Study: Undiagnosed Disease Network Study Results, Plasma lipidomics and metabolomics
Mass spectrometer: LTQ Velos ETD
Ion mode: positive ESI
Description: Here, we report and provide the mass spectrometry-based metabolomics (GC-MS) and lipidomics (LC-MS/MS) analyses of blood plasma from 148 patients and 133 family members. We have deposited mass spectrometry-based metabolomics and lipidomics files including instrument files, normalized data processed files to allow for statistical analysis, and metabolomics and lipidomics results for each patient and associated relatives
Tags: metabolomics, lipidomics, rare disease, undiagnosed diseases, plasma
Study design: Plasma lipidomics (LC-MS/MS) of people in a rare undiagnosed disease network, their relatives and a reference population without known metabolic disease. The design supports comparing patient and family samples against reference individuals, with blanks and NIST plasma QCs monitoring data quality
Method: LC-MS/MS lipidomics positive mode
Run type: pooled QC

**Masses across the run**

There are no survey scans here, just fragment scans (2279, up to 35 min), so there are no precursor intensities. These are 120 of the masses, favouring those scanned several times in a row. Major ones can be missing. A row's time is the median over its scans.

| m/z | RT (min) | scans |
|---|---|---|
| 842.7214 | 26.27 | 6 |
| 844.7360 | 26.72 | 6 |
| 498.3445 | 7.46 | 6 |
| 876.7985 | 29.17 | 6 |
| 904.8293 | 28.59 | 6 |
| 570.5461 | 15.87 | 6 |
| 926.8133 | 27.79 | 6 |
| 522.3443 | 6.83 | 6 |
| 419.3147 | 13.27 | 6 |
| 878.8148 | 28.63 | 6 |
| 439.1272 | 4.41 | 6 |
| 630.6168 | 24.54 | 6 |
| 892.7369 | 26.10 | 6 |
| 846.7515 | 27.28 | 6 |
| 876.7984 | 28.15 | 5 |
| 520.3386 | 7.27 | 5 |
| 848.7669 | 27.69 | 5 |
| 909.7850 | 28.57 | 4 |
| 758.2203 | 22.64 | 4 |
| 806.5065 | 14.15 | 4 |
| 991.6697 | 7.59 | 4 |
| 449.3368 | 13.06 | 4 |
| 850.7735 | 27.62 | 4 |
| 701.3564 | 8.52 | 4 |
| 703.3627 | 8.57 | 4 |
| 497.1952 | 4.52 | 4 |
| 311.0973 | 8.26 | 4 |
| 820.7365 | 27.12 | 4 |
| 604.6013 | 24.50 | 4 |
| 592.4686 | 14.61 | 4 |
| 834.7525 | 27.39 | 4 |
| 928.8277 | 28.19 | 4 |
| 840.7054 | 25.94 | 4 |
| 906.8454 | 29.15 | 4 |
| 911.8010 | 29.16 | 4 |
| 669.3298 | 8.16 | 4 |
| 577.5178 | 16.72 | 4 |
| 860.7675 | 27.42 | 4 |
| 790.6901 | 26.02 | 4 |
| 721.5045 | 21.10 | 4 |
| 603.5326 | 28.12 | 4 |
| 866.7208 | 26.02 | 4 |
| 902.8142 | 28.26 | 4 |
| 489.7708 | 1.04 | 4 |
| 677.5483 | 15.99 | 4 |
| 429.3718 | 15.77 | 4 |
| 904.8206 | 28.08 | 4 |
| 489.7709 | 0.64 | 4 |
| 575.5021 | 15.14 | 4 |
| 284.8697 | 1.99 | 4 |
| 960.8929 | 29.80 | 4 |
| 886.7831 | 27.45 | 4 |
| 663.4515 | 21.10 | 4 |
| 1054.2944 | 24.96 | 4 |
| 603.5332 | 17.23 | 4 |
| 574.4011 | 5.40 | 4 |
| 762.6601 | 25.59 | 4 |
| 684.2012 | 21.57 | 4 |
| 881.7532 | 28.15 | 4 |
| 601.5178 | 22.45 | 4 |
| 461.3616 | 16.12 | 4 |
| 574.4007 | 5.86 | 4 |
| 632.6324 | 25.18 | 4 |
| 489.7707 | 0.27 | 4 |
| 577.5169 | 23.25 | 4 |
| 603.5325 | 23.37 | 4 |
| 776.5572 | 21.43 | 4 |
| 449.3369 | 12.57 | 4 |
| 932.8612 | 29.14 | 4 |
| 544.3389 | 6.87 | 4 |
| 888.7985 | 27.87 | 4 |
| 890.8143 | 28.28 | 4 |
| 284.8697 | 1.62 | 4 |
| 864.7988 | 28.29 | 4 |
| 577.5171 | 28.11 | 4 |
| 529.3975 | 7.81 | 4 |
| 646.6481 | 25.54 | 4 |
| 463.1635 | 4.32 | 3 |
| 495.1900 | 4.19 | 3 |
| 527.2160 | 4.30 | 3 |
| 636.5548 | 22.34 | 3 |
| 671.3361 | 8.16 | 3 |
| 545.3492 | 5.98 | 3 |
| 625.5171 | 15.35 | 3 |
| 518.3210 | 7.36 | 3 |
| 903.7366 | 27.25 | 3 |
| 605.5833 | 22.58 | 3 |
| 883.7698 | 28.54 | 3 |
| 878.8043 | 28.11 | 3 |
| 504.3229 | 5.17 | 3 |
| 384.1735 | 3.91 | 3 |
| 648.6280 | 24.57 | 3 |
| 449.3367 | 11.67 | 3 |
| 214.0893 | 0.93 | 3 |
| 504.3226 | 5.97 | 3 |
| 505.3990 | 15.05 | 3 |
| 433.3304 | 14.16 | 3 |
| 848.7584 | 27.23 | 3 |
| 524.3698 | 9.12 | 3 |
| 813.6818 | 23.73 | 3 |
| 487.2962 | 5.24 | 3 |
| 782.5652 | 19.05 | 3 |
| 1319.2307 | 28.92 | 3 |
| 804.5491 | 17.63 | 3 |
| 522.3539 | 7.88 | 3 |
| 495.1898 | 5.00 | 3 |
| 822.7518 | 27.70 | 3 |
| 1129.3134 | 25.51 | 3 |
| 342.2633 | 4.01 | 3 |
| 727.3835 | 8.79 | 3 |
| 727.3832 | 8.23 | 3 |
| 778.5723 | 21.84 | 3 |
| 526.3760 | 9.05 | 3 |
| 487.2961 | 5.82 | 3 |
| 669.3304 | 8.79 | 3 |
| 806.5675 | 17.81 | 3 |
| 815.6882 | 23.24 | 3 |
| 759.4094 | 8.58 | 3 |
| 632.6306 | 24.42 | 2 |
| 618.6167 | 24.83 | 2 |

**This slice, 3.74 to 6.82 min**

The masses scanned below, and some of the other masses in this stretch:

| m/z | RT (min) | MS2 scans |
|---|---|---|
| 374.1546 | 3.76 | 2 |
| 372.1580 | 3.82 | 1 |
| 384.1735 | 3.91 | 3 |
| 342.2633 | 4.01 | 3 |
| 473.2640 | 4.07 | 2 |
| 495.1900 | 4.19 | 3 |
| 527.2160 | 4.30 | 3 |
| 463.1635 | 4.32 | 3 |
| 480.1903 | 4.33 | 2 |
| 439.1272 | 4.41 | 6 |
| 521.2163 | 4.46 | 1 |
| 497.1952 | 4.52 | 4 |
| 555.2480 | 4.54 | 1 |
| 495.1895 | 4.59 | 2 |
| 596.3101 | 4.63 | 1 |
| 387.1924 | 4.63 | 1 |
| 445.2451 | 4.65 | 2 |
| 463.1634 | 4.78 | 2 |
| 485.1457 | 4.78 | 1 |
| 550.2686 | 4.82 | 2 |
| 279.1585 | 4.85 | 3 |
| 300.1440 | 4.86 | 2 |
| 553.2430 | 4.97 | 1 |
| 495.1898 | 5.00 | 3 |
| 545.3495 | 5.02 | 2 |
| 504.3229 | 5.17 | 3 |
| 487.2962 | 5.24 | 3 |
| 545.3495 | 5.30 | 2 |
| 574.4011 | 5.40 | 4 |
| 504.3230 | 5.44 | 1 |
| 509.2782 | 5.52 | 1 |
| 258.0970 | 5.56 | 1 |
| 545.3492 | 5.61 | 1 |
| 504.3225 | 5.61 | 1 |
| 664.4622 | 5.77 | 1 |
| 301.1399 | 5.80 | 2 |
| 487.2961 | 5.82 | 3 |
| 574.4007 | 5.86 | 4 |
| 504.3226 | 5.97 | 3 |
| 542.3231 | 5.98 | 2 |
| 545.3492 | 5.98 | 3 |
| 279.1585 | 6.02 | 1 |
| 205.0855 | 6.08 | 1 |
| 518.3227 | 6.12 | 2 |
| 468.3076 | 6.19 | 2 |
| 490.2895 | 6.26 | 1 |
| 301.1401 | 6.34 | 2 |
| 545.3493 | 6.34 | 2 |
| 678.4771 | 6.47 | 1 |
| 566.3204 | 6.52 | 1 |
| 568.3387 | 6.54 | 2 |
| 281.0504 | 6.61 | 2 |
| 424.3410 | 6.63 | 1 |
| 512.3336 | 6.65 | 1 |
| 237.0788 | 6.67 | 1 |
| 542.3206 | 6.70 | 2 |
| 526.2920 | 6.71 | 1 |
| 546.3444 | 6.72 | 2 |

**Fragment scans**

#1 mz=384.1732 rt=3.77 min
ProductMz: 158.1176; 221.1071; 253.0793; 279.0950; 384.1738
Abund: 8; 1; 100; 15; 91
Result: Best structure, with high confidence: Quetiapine, OCCOCCN1CCN(C2=Nc3ccccc3Sc3ccccc32)CC1 (C21H25N3O2S, [M+H]+). Class: Benzothiazepines.
Fragment ions: m/z 384.1738 C21H26N3O2S+ (precursor); m/z 279.0950 C17H15N2S+ (loss of C4H11NO2); m/z 253.0793 C15H13N2S+ (loss of C6H13NO2); m/z 158.1176 C8H16NO2+
Structure candidates for C21H25N3O2S [M+H]+, most likely first: Quetiapine, OCCOCCN1CCN(C2=Nc3ccccc3Sc3ccccc32)CC1 (0.93); something else (0.07)

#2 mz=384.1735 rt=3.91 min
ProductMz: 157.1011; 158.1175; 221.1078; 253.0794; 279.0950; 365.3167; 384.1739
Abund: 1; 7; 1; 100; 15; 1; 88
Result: Best structure, with high confidence: Quetiapine, OCCOCCN1CCN(C2=Nc3ccccc3Sc3ccccc32)CC1 (C21H25N3O2S, [M+H]+). Class: Benzothiazepines.
Fragment ions: m/z 384.1739 C21H26N3O2S+ (precursor); m/z 279.0950 C17H15N2S+ (loss of C4H11NO2); m/z 253.0794 C15H13N2S+ (loss of C6H13NO2); m/z 158.1175 C8H16NO2+
Structure candidates for C21H25N3O2S [M+H]+, most likely first: Quetiapine, OCCOCCN1CCN(C2=Nc3ccccc3Sc3ccccc32)CC1 (0.93); something else (0.07)

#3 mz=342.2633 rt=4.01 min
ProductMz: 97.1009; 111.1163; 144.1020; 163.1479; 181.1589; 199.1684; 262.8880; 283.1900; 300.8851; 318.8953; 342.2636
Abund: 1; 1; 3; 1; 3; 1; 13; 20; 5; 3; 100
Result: Ion formula C19H36NO4+; adduct and structure open. Class: Fatty Acyls.
Fragment ions: m/z 342.2636 C19H36NO4+ (precursor); m/z 283.1900 C16H27O4+ (loss of C3H9N); m/z 199.1684 C12H23O2+ (loss of C7H13NO2); m/z 181.1589 C12H21O+ (loss of C7H15NO3); m/z 163.1479 C12H19+ (loss of C7H17NO4); m/z 144.1020 C7H14NO2+ (loss of C12H22O2); m/z 97.1009 C7H13+

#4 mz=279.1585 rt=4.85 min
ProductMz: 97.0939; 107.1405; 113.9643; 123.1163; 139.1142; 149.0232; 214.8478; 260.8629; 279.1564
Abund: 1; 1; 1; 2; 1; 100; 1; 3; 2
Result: C16H23O4+; most likely C16H22O4 as [M+H]+. No structure assigned.
Fragment ions: m/z 279.1564 C16H23O4+ (precursor); m/z 149.0232 C8H5O3+ (loss of C8H18O)

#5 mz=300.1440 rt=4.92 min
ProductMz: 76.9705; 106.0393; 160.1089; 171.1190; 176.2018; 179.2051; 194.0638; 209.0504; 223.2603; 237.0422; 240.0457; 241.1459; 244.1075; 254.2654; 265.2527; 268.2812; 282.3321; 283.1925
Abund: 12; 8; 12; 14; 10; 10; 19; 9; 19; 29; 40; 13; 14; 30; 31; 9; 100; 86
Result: Small ions: 106.0393 C5H4N3+.

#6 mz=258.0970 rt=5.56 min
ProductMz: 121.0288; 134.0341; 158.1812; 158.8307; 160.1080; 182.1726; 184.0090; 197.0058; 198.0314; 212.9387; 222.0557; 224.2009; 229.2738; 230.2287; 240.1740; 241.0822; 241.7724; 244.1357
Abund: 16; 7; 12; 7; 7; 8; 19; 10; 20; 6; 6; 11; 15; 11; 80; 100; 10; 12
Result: Small ions: 134.0341 C6H4N3O+.

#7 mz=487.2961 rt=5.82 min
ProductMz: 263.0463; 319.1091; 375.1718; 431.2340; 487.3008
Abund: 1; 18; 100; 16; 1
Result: Tentatively CC(C)(C)c1cc2c(c(C(C)(C)C)c1)OP(=O)(O)Oc1c(cc(C(C)(C)C)cc1C(C)(C)C)C2 (C29H43O4P, [M+H]+). Class: Organic phosphoric acids and derivatives.
Fragment ions: m/z 487.3008 C29H44O4P+ (precursor); m/z 431.2340 C25H36O4P+ (loss of C4H8); m/z 375.1718 C21H28O4P+ (loss of C8H16); m/z 319.1091 C17H20O4P+ (loss of C12H24)
Structure candidates for C29H43O4P [M+H]+, most likely first: CC(C)(C)c1cc2c(c(C(C)(C)C)c1)OP(=O)(O)Oc1c(cc(C(C)(C)C)cc1C(C)(C)C)C2 (0.54); CC(C)(C)c1ccc2c(C(C)(C)C)c1Cc1c(C(C)(C)C)ccc(c1C(C)(C)C)OP(=O)(O)O2 (0.04); COP1(=O)Oc2c(cc(C(C)(C)C)cc2C(C)(C)C)-c2cc(C(C)(C)C)cc(C(C)(C)C)c2O1 (0.04); CC(C)(C)c1cc2c(c(C(C)(C)C)c1)Cc1c(cc(C(C)(C)C)cc1C(C)(C)C)OP(=O)(O)O2 (0.04); something else (0.34)

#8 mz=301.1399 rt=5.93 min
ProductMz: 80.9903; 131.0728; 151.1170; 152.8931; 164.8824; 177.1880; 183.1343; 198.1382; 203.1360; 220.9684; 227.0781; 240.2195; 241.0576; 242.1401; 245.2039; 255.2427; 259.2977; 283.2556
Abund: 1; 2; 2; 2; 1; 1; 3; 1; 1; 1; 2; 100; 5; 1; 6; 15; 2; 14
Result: Best ion formula, uncertain: C16H22NaO4+. This scan alone may not settle the call. Much of the strong signal is not assigned to this ion.

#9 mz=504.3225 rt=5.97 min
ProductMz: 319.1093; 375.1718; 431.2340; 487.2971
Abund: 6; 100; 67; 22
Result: Best ion formula, uncertain: C29H47NO4P+.
Fragment ions: m/z 487.2971 C29H44O4P+ (loss of NH3); m/z 431.2340 C25H36O4P+ (loss of C4H11N); m/z 375.1718 C21H28O4P+ (loss of C8H19N); m/z 319.1093 C17H20O4P+ (loss of C12H27N)
Structure candidates for C29H43O4P [M+NH4]+, most likely first: CC(C)(C)c1cc2c(c(C(C)(C)C)c1)OP(=O)(O)Oc1c(cc(C(C)(C)C)cc1C(C)(C)C)C2 (0.47); something else (0.53)

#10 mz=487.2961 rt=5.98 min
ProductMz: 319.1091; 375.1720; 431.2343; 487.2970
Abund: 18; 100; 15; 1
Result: Tentatively CC(C)(C)c1cc2c(c(C(C)(C)C)c1)OP(=O)(O)Oc1c(cc(C(C)(C)C)cc1C(C)(C)C)C2 (C29H43O4P, [M+H]+). Class: Organic phosphoric acids and derivatives.
Fragment ions: m/z 487.2970 C29H44O4P+ (precursor); m/z 431.2343 C25H36O4P+ (loss of C4H8); m/z 375.1720 C21H28O4P+ (loss of C8H16); m/z 319.1091 C17H20O4P+ (loss of C12H24)
Structure candidates for C29H43O4P [M+H]+, most likely first: CC(C)(C)c1cc2c(c(C(C)(C)C)c1)OP(=O)(O)Oc1c(cc(C(C)(C)C)cc1C(C)(C)C)C2 (0.53); CC(C)(C)c1ccc2c(C(C)(C)C)c1Cc1c(C(C)(C)C)ccc(c1C(C)(C)C)OP(=O)(O)O2 (0.04); COP1(=O)Oc2c(cc(C(C)(C)C)cc2C(C)(C)C)-c2cc(C(C)(C)C)cc(C(C)(C)C)c2O1 (0.04); CC(C)(C)c1cc2c(c(C(C)(C)C)c1)Cc1c(cc(C(C)(C)C)cc1C(C)(C)C)OP(=O)(O)O2 (0.04); something else (0.35)

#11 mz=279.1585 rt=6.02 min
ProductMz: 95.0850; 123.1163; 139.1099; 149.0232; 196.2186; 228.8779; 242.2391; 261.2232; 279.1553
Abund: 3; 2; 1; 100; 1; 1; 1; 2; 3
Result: Tentatively Dibutyl phthalate, CCCCOC(=O)c1ccccc1C(=O)OCCCC or a related isomer (C16H22O4, [M+H]+). Class: Benzene and substituted derivatives.
Fragment ions: m/z 149.0232 C8H5O3+ (loss of C8H18O)

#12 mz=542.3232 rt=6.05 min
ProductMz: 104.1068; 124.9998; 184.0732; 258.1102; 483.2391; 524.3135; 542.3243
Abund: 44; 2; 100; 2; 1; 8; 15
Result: Level 3: LPC 20:5 | C28H48NO7P | [M+H]+.
Fragment ions: m/z 542.3243 C28H49NO7P+ (precursor); m/z 524.3135 C28H47NO6P+ (loss of H2O); m/z 184.0732 C5H15NO4P+; m/z 104.1068 C5H14NO+

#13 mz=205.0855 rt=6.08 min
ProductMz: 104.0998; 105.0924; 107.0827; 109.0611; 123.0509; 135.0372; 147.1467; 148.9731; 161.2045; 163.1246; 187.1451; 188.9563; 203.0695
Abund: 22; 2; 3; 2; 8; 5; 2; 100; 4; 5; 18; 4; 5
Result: Best ion formula, uncertain: C12H13O3+. This scan alone may not settle the call. Much of the strong signal is not assigned to this ion.

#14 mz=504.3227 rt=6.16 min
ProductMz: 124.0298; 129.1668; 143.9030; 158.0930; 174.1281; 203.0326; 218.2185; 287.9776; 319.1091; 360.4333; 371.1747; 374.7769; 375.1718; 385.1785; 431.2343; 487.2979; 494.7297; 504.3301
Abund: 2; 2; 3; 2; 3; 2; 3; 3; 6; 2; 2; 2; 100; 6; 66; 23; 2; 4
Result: Best ion formula, uncertain: C29H47NO4P+.
Fragment ions: m/z 487.2979 C29H44O4P+ (loss of NH3); m/z 431.2343 C25H36O4P+ (loss of C4H11N); m/z 375.1718 C21H28O4P+ (loss of C8H19N); m/z 319.1091 C17H20O4P+ (loss of C12H27N)
Structure candidates for C29H43O4P [M+NH4]+, most likely first: CC(C)(C)c1cc2c(c(C(C)(C)C)c1)OP(=O)(O)Oc1c(cc(C(C)(C)C)cc1C(C)(C)C)C2 (0.47); something else (0.53)

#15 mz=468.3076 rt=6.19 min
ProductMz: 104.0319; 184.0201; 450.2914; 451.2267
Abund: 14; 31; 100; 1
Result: Best ion formula, uncertain: C22H47NO7P+. This scan alone may not settle the call.

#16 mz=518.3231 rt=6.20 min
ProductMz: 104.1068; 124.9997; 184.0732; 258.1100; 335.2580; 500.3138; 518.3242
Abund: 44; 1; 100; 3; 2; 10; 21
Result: lysophosphatidylcholine; LPC 18:3; C26H48NO7P; [M+H]+.
Fragment ions: m/z 518.3242 C26H49NO7P+ (precursor); m/z 500.3138 C26H47NO6P+ (loss of H2O); m/z 184.0732 C5H15NO4P+; m/z 104.1068 C5H14NO+

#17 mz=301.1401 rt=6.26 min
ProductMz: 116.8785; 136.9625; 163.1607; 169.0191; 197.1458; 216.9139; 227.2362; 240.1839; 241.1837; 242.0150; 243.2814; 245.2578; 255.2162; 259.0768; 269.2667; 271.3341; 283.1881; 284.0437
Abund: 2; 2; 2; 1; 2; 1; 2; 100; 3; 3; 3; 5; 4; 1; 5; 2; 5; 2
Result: Ion formula C16H22NaO4+; adduct and structure open. This ion alone may not settle the call.

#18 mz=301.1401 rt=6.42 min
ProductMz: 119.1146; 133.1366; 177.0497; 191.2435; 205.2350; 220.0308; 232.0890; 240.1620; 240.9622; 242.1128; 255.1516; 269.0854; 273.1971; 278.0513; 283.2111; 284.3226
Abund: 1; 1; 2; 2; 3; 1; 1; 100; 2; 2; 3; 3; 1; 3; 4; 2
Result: Ion formula C16H22NaO4+; adduct and structure open. This ion alone may not settle the call.

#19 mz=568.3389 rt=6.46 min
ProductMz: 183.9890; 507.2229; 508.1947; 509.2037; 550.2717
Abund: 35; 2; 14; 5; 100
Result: Best ion formula, uncertain: C30H51NO7P+. This scan alone may not settle the call. Much of the strong signal is not assigned to this ion.

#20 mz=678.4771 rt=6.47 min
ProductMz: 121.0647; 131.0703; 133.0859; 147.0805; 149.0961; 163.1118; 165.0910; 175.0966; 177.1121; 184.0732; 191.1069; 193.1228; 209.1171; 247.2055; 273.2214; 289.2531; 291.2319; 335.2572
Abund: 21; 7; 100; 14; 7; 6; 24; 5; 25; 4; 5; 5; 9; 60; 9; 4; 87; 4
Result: Tentatively CCCCCCCCCc1ccc(OCCOCCOCCOCCOCCOCCOCCOCCOCCOCCO)cc1 or a related isomer (C35H64O11, [M+NH4]+).
Fragment ions: m/z 335.2572 C21H35O3+; m/z 291.2319 C19H31O2+; m/z 273.2214 C19H29O+; m/z 247.2055 C17H27O+; m/z 209.1171 C12H17O3+; m/z 193.1228 C12H17O2+; m/z 191.1069 C12H15O2+; m/z 177.1121 C8H17O4+; m/z 175.0966 C8H15O4+; m/z 165.0910 C10H13O2+; m/z 163.1118 C11H15O+; m/z 149.0961 C10H13O+; m/z 147.0805 C10H11O+; m/z 133.0859 C6H13O3+; m/z 131.0703 C6H11O3+; m/z 121.0647 C8H9O+
Structure candidates for C35H64O11 [M+NH4]+, most likely first: CCCCCCCCCc1ccc(OCCOCCOCCOCCOCCOCCOCCOCCOCCOCCO)cc1 (0.34); CC(C)CC(C)CC(C)c1ccc(OCCOCCOCCOCCOCCOCCOCCOCCOCCOCCO)cc1 (0.06); CCC(C)CCC(CC)c1ccc(OCCOCCOCCOCCOCCOCCOCCOCCOCCOCCO)cc1 (0.06); CCCCCCC(C)(C)c1ccc(OCCOCCOCCOCCOCCOCCOCCOCCOCCOCCO)cc1 (0.04); CC(C)CCCCCCc1ccc(OCCOCCOCCOCCOCCOCCOCCOCCOCCOCCO)cc1 (0.03); something else (0.47)

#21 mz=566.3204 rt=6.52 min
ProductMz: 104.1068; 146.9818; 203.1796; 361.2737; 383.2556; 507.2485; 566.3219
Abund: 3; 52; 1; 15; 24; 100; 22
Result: Probably LPC 20:4, C28H50NO7P, as [M+Na]+.
Fragment ions: m/z 566.3219 C28H50NNaO7P+ (precursor); m/z 507.2485 C25H41NaO7P+ (loss of C3H9N); m/z 361.2737 C23H37O3+; m/z 146.9818 C2H5NaO4P+

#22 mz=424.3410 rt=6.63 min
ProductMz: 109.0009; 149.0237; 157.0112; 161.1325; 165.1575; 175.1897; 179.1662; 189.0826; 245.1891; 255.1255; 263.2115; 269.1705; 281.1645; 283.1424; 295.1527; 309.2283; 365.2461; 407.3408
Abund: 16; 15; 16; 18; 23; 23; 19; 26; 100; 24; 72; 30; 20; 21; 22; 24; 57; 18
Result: Best ion formula, uncertain: C25H46NO4+. This scan alone may not settle the call.

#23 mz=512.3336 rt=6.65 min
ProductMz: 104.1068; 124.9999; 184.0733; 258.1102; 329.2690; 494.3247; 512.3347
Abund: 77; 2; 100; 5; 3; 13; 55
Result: A weak lead: LPC 16:0;O, C24H50NO8P, [M+H]+.
Fragment ions: m/z 512.3347 C24H51NO8P+ (precursor); m/z 494.3247 C24H49NO7P+ (loss of H2O); m/z 258.1102 C8H21NO6P+; m/z 184.0733 C5H15NO4P+; m/z 104.1068 C5H14NO+

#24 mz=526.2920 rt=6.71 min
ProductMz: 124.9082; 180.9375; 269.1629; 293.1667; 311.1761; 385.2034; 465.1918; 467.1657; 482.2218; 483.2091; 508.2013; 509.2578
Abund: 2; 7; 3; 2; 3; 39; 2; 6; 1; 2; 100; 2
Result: Best ion formula, uncertain: C27H45NO7P+. This scan alone may not settle the call.

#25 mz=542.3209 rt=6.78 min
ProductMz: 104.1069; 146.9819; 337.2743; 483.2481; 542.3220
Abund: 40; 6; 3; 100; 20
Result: C26H50NNaO7P+; most likely C26H50NO7P as [M+Na]+. No structure assigned. Class: Glycerophospholipids.
Fragment ions: m/z 542.3220 C26H50NNaO7P+ (precursor); m/z 483.2481 C23H41NaO7P+ (loss of C3H9N); m/z 146.9819 C2H5NaO4P+; m/z 104.1069 C5H14NO+

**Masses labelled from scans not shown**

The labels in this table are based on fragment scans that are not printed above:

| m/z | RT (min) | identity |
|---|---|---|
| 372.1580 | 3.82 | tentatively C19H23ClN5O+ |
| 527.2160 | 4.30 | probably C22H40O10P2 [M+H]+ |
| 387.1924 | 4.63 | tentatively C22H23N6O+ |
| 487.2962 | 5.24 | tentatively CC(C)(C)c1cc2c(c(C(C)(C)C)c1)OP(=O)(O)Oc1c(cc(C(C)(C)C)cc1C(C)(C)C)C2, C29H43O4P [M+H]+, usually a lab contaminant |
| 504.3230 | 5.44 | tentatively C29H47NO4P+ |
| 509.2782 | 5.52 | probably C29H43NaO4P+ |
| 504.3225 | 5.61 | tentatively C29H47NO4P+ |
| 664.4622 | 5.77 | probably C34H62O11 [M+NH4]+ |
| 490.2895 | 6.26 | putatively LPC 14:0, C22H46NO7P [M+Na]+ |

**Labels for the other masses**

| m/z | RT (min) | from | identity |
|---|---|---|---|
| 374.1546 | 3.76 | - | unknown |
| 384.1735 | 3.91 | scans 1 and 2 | Quetiapine, C21H25N3O2S [M+H]+ |
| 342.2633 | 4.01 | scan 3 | C19H36NO4+ |
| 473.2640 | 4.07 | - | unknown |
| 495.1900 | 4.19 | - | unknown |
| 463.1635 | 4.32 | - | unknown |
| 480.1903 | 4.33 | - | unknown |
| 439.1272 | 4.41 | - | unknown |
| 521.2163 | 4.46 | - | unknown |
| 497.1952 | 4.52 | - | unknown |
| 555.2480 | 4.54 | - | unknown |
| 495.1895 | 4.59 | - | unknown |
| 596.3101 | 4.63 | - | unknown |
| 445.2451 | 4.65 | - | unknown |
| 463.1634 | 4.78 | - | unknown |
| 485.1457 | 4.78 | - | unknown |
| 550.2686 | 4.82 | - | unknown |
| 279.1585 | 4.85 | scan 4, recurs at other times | probably C16H22O4 [M+H]+ (perhaps background, or a peak's tail) |
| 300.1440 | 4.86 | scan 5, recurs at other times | unknown (perhaps background, or a peak's tail) |
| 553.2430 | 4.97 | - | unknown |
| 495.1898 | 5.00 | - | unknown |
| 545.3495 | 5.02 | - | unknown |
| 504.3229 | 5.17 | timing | probably [M+NH4]+ of the molecule that gives 487.2962 (C29H43O4P), usually a lab contaminant |
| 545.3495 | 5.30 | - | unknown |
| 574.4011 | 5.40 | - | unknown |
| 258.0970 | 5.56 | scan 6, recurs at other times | unknown (perhaps background, or a peak's tail) |
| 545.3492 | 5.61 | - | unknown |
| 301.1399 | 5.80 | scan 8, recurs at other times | tentatively C16H22NaO4+ (the spectrum may be mixed) (perhaps background, or a peak's tail) |
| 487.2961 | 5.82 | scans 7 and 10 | tentatively CC(C)(C)c1cc2c(c(C(C)(C)C)c1)OP(=O)(O)Oc1c(cc(C(C)(C)C)cc1C(C)(C)C)C2, C29H43O4P [M+H]+, usually a lab contaminant |
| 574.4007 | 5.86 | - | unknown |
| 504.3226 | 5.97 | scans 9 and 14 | tentatively C29H47NO4P+ |
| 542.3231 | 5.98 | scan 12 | LPC 20:5, C28H48NO7P [M+H]+ |
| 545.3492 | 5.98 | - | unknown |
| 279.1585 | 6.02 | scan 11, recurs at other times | tentatively Dibutyl phthalate or an isomer, C16H22O4 [M+H]+, usually a lab contaminant (perhaps background, or a peak's tail) |
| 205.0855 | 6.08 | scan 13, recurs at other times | tentatively C12H13O3+ (the spectrum may be mixed) (perhaps background, or a peak's tail) |
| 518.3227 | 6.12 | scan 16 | LPC 18:3, C26H48NO7P [M+H]+ |
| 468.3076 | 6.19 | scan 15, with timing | probably [M+H]+ of the molecule that gives 490.2895 (putatively LPC 14:0) |
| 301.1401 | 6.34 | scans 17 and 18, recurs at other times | probably C16H22NaO4+ (perhaps background, or a peak's tail) |
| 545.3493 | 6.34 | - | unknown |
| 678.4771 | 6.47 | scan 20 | tentatively CCCCCCCCCc1ccc(OCCOCCOCCOCCOCCOCCOCCOCCOCCOCCO)cc1 or an isomer, C35H64O11 [M+NH4]+, usually a lab contaminant |
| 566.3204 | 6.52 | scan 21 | likely LPC 20:4, C28H50NO7P [M+Na]+ |
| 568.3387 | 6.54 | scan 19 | tentatively C30H51NO7P+ (the spectrum may be mixed) |
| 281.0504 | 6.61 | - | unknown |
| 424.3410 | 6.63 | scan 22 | tentatively C25H46NO4+ |
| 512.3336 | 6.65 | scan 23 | tentatively LPC 16:0;O, C24H50NO8P [M+H]+ |
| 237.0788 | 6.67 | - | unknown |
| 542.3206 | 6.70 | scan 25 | probably C26H50NO7P [M+Na]+ |
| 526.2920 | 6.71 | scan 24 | tentatively C27H45NO7P+ |
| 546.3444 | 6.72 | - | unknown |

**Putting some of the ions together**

- At 5.24 min, 2 masses probably come from one molecule, tentatively CC(C)(C)c1cc2c(c(C(C)(C)C)c1)OP(=O)(O)Oc1c(cc(C(C)(C)C)cc1C(C)(C)C)C2 (C29H43O4P), usually a lab contaminant: 487.2962 [M+H]+ and 504.3229 [M+NH4]+.
- At 6.26 min, 2 masses probably come from one molecule, putatively LPC 14:0 (C22H46NO7P): 490.2895 [M+Na]+ and 468.3076 [M+H]+.